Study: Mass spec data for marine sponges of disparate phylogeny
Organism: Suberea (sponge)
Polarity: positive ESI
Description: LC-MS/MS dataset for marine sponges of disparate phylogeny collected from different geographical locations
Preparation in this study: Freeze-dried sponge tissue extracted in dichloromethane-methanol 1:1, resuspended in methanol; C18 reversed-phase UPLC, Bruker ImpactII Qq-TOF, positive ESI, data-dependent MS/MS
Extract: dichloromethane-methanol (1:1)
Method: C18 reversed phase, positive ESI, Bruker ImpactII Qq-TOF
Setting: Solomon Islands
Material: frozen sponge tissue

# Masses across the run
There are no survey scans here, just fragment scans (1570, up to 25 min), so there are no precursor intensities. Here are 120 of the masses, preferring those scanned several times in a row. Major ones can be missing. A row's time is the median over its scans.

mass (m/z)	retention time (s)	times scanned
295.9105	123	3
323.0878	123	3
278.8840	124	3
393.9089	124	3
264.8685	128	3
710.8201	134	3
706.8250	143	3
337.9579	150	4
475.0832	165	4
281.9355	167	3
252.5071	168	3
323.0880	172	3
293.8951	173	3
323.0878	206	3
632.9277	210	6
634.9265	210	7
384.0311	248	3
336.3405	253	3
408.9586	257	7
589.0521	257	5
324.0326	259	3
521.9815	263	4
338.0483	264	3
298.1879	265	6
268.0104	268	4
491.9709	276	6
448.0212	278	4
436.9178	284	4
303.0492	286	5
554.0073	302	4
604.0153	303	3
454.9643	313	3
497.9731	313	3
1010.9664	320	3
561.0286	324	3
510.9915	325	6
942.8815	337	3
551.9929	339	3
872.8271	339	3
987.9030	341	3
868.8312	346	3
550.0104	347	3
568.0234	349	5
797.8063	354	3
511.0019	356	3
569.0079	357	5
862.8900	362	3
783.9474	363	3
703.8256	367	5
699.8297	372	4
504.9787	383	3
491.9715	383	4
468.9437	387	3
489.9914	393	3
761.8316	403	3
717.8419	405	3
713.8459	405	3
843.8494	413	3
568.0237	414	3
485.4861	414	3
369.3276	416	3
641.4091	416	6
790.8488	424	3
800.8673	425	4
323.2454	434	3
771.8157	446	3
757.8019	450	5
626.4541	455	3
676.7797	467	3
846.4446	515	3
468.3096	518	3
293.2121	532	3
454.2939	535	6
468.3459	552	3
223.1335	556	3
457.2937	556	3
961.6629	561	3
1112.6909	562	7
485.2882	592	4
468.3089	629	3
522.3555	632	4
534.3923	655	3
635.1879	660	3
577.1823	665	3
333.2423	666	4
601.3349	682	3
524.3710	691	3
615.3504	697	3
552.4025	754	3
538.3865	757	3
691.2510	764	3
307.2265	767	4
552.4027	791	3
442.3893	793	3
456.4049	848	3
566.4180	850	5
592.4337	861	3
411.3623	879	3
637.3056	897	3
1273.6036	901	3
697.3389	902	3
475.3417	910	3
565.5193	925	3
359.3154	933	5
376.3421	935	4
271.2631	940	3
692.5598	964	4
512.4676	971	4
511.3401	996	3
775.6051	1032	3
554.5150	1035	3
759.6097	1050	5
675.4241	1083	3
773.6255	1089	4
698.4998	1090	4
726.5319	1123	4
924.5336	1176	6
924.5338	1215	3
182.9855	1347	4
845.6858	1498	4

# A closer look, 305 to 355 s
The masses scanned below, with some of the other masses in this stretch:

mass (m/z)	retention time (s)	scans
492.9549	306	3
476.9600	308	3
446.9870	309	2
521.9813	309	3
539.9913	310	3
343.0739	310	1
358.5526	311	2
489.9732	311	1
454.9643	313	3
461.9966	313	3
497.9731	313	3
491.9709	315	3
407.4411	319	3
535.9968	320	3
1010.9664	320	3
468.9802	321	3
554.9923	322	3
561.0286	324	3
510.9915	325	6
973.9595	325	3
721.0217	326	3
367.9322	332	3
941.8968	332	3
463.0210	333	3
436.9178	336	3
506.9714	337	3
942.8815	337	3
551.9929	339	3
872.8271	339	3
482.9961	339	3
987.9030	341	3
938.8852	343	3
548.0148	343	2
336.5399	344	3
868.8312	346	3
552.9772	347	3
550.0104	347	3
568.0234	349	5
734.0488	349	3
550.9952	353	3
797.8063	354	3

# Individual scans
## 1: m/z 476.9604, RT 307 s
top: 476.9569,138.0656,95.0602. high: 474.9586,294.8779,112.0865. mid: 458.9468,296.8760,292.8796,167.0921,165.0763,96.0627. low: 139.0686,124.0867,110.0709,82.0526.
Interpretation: By mass alone: 138.0656 C6H8N3O+, 112.0865 C5H10N3+, 95.0602 C5H7N2+. No formula scored well. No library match.

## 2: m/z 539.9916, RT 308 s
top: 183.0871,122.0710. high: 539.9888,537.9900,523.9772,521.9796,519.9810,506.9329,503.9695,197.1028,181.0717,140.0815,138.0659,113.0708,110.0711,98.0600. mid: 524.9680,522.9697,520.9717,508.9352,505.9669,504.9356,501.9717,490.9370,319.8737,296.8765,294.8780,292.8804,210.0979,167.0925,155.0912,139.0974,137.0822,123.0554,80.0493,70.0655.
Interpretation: The ion is best explained as C17H12BrFN7O8+.
Assigned peaks: 539.9888 = C17H12BrFN7O8+ (precursor) | 521.9796 = C17H10BrFN7O7+ (loss of H2O) | 505.9669 = C16H9BrN7O8+ (loss of CH3F) | 503.9695 = C17H8BrFN7O6+ (loss of 2 H2O) | 501.9717 = C17H9BrN7O7+ | 181.0717 = C7H9N4O2+ | 138.0659 = C6H8N3O+ | 122.0710 = C6H8N3+ | 110.0711 = C5H8N3+ | 98.0600 = C5H8NO+ | 80.0493 = C5H6N+

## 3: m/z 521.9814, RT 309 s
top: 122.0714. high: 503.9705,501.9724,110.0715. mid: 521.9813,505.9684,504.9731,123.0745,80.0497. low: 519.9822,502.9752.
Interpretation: Precursor ion composition C17H10BrFN7O7+; no structure assigned.
Assigned peaks: 521.9813 = C17H10BrFN7O7+ (precursor) | 503.9705 = C17H8BrFN7O6+ (loss of H2O) | 501.9724 = C17H9BrN7O7+ (loss of HF)

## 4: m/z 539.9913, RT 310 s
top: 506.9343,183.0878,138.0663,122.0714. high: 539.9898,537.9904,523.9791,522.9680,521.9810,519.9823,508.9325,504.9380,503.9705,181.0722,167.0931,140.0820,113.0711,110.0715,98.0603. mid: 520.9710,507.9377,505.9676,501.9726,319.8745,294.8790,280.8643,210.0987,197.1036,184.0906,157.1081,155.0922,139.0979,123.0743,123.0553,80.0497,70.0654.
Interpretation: Formula C13H20BrCl2N5O9 ([M+H]+), rings plus double bonds: 5. No structure assigned.
Assigned peaks: 539.9898 = C13H21BrCl2N5O9+ (precursor) | 521.9810 = C13H19BrCl2N5O8+ (loss of H2O) | 503.9705 = C13H17BrCl2N5O7+ (loss of 2 H2O) | 501.9726 = C10H19BrCl2N5O9+ (loss of C3H2) | 210.0987 = C8H12N5O2+ | 197.1036 = C8H13N4O2+ | 183.0878 = C7H11N4O2+ | 181.0722 = C7H9N4O2+ | 157.1081 = C6H13N4O+ | 155.0922 = C6H11N4O+ | 140.0820 = C6H10N3O+ | 139.0979 = C6H11N4+ | 138.0663 = C6H8N3O+ | 123.0553 = C6H7N2O+ | 122.0714 = C6H8N3+ | 113.0711 = C5H9N2O+ | 110.0715 = C5H8N3+ | 98.0603 = C5H8NO+ | 80.0497 = C5H6N+ | 70.0654 = C4H8N+

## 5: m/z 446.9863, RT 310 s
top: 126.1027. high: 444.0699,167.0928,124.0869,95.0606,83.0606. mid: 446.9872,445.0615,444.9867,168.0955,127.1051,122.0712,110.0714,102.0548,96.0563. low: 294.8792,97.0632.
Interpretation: By mass alone: 124.0869 C6H10N3+, 122.0712 C6H8N3+, 110.0714 C5H8N3+, 102.0548 C4H8NO2+, 95.0606 C5H7N2+, 83.0606 C4H7N2+. No formula scored well. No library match.

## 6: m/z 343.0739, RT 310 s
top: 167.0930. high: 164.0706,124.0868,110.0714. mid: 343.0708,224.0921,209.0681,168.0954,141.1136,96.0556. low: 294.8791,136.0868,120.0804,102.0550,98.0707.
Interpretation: By mass alone: 124.0868 C6H10N3+, 96.0556 C4H6N3+. No formula scored well. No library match.

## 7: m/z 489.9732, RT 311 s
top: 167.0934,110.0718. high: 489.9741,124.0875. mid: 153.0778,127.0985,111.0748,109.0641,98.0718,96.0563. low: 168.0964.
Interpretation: Ion formula probably C15H18Br2N5O4+.
Assigned peaks: 489.9741 = C15H18Br2N5O4+ (precursor) | 153.0778 = C6H9N4O+ | 127.0985 = C5H11N4+ | 124.0875 = C6H10N3+ | 110.0718 = C5H8N3+ | 109.0641 = C7H9O+ | 98.0718 = C4H8N3+ | 96.0563 = C4H6N3+

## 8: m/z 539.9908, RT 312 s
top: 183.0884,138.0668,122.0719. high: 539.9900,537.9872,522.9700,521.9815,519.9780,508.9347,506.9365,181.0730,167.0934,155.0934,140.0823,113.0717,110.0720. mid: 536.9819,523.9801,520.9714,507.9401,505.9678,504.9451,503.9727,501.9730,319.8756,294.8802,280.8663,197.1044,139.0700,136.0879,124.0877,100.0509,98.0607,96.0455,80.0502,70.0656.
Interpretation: Neutral losses: H2O to 521.9815. By mass alone: 113.0717 C5H9N2O+, 98.0607 C5H8NO+, 70.0656 C4H8N+. No formula scored well. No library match.

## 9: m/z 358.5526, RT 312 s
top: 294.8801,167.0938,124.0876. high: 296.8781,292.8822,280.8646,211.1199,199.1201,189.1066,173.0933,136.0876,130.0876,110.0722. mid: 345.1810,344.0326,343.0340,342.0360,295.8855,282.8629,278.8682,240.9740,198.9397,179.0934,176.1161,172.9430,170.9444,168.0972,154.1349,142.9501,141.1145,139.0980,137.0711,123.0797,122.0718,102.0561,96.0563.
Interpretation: By mass alone: 137.0711 C7H9N2O+. No formula scored well. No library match.

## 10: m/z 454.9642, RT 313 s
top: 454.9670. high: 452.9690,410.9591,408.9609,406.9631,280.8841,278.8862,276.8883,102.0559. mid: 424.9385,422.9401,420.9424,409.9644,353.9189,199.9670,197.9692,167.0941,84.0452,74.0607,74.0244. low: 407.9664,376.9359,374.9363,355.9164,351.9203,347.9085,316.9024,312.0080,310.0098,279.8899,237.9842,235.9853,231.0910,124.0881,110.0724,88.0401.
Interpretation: Reads as inorganic or metal-containing ion.

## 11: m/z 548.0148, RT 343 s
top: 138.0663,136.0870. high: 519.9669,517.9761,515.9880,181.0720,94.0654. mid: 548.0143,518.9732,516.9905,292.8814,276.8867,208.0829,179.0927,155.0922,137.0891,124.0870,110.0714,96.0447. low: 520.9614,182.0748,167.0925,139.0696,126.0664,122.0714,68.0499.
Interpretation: Likely formula C18H23Br2N5O5 ([M+H]+, ion C18H24Br2N5O5+).
Assigned peaks: 548.0143 = C18H24Br2N5O5+ (precursor) | 515.9880 = C17H20Br2N5O4+ (loss of CH4O) | 208.0829 = C8H10N5O2+ | 181.0720 = C7H9N4O2+ | 179.0927 = C8H11N4O+ | 155.0922 = C6H11N4O+ | 138.0663 = C6H8N3O+ | 136.0870 = C7H10N3+ | 124.0870 = C6H10N3+ | 110.0714 = C5H8N3+ | 96.0447 = C5H6NO+ | 94.0654 = C6H8N+

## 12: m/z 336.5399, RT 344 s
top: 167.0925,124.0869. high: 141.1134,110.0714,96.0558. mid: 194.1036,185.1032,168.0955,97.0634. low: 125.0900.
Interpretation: By mass alone: 124.0869 C6H10N3+. No formula scored well. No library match.

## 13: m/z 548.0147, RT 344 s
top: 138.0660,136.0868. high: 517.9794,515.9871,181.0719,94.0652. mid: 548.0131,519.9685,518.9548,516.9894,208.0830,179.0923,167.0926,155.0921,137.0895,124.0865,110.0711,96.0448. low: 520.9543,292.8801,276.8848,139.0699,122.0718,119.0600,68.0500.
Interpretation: Likely formula C18H23Br2N5O5 ([M+H]+, ion C18H24Br2N5O5+).
Assigned peaks: 548.0131 = C18H24Br2N5O5+ (precursor) | 517.9794 = C17H20Br2N4O5+• | 515.9871 = C17H20Br2N5O4+ (loss of CH4O) | 208.0830 = C8H10N5O2+ | 181.0719 = C7H9N4O2+ | 155.0921 = C6H11N4O+ | 138.0660 = C6H8N3O+ | 136.0868 = C7H10N3+ | 124.0865 = C6H10N3+ | 110.0711 = C5H8N3+ | 96.0448 = C5H6NO+ | 94.0652 = C6H8N+

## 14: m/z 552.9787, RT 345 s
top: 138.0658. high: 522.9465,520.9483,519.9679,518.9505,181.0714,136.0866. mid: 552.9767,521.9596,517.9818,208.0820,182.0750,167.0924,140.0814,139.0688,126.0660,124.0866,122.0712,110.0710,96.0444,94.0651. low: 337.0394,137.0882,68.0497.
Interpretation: By mass alone: 140.0814 C6H10N3O+, 138.0658 C6H8N3O+, 136.0866 C7H10N3+, 124.0866 C6H10N3+, 122.0712 C6H8N3+, 110.0710 C5H8N3+, 96.0444 C5H6NO+, 94.0651 C6H8N+. No formula scored well. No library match.

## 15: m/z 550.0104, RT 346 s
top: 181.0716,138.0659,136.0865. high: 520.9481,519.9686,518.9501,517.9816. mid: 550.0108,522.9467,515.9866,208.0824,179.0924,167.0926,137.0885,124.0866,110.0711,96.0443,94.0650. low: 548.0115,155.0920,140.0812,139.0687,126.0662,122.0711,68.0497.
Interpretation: Ion formula probably C18H24Br2N5O5+. What was isolated is the M+2 isotope of that ion.

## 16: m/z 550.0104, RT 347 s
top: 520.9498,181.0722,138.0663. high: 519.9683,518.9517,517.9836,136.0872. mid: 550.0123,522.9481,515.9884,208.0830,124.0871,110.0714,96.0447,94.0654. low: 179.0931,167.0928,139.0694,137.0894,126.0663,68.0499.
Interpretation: Neutral losses: CH4O to 517.9836. By mass alone: 96.0447 C5H6NO+, 94.0654 C6H8N+. No formula scored well. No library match.

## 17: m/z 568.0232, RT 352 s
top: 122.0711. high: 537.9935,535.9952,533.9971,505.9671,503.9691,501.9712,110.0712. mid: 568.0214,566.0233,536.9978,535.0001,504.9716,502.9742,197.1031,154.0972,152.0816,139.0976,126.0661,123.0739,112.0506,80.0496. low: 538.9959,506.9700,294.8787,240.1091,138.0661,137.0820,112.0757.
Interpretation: Neutral losses: CH4O to 535.9952. By mass alone: 154.0972 C7H12N3O+, 152.0816 C7H10N3O+, 139.0976 C6H11N4+, 126.0661 C5H8N3O+, 122.0711 C6H8N3+, 110.0712 C5H8N3+, 80.0496 C5H6N+. Commonly read as 110.0712 (histidine immonium), though other structures fit. No formula scored well. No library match.

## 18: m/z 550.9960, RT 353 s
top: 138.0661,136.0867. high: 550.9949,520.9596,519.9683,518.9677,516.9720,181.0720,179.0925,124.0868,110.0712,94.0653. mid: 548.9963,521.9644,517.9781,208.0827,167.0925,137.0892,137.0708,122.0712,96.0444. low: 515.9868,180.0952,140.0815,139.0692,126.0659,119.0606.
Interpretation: Neutral losses: CH4O to 518.9677. By mass alone: 138.0661 C6H8N3O+, 137.0708 C7H9N2O+, 136.0867 C7H10N3+, 124.0868 C6H10N3+, 122.0712 C6H8N3+, 110.0712 C5H8N3+, 94.0653 C6H8N+. Commonly read as 110.0712 (histidine immonium), though other structures fit. No formula scored well. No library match.

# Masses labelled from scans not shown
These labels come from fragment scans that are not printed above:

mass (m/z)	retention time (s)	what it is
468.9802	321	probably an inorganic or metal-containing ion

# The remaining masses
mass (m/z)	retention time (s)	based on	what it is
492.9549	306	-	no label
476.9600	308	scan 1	no label
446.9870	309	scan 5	no label
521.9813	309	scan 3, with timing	C17H10BrFN7O7+, though it may just be [M+H-H2O]+ of the molecule that gives 539.9913 (C13H20BrCl2N5O9)
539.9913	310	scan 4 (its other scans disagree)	probably C13H20BrCl2N5O9 [M+H]+
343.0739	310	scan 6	no label
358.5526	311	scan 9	no label
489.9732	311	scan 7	tentatively C15H18Br2N5O4+
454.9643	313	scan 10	probably an inorganic or metal-containing ion
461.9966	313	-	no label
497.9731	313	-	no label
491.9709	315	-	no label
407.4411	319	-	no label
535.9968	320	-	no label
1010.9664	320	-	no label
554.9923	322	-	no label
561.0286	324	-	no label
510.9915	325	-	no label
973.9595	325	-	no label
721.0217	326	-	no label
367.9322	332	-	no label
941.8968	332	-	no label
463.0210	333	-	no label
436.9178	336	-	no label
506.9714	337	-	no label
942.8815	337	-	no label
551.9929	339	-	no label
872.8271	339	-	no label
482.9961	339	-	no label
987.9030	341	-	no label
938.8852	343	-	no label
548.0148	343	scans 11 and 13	probably C18H23Br2N5O5 [M+H]+
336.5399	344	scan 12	no label
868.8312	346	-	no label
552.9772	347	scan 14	no label
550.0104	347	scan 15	perhaps an isotope peak of C18H24Br2N5O5+
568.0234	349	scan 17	no label
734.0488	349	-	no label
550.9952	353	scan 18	no label
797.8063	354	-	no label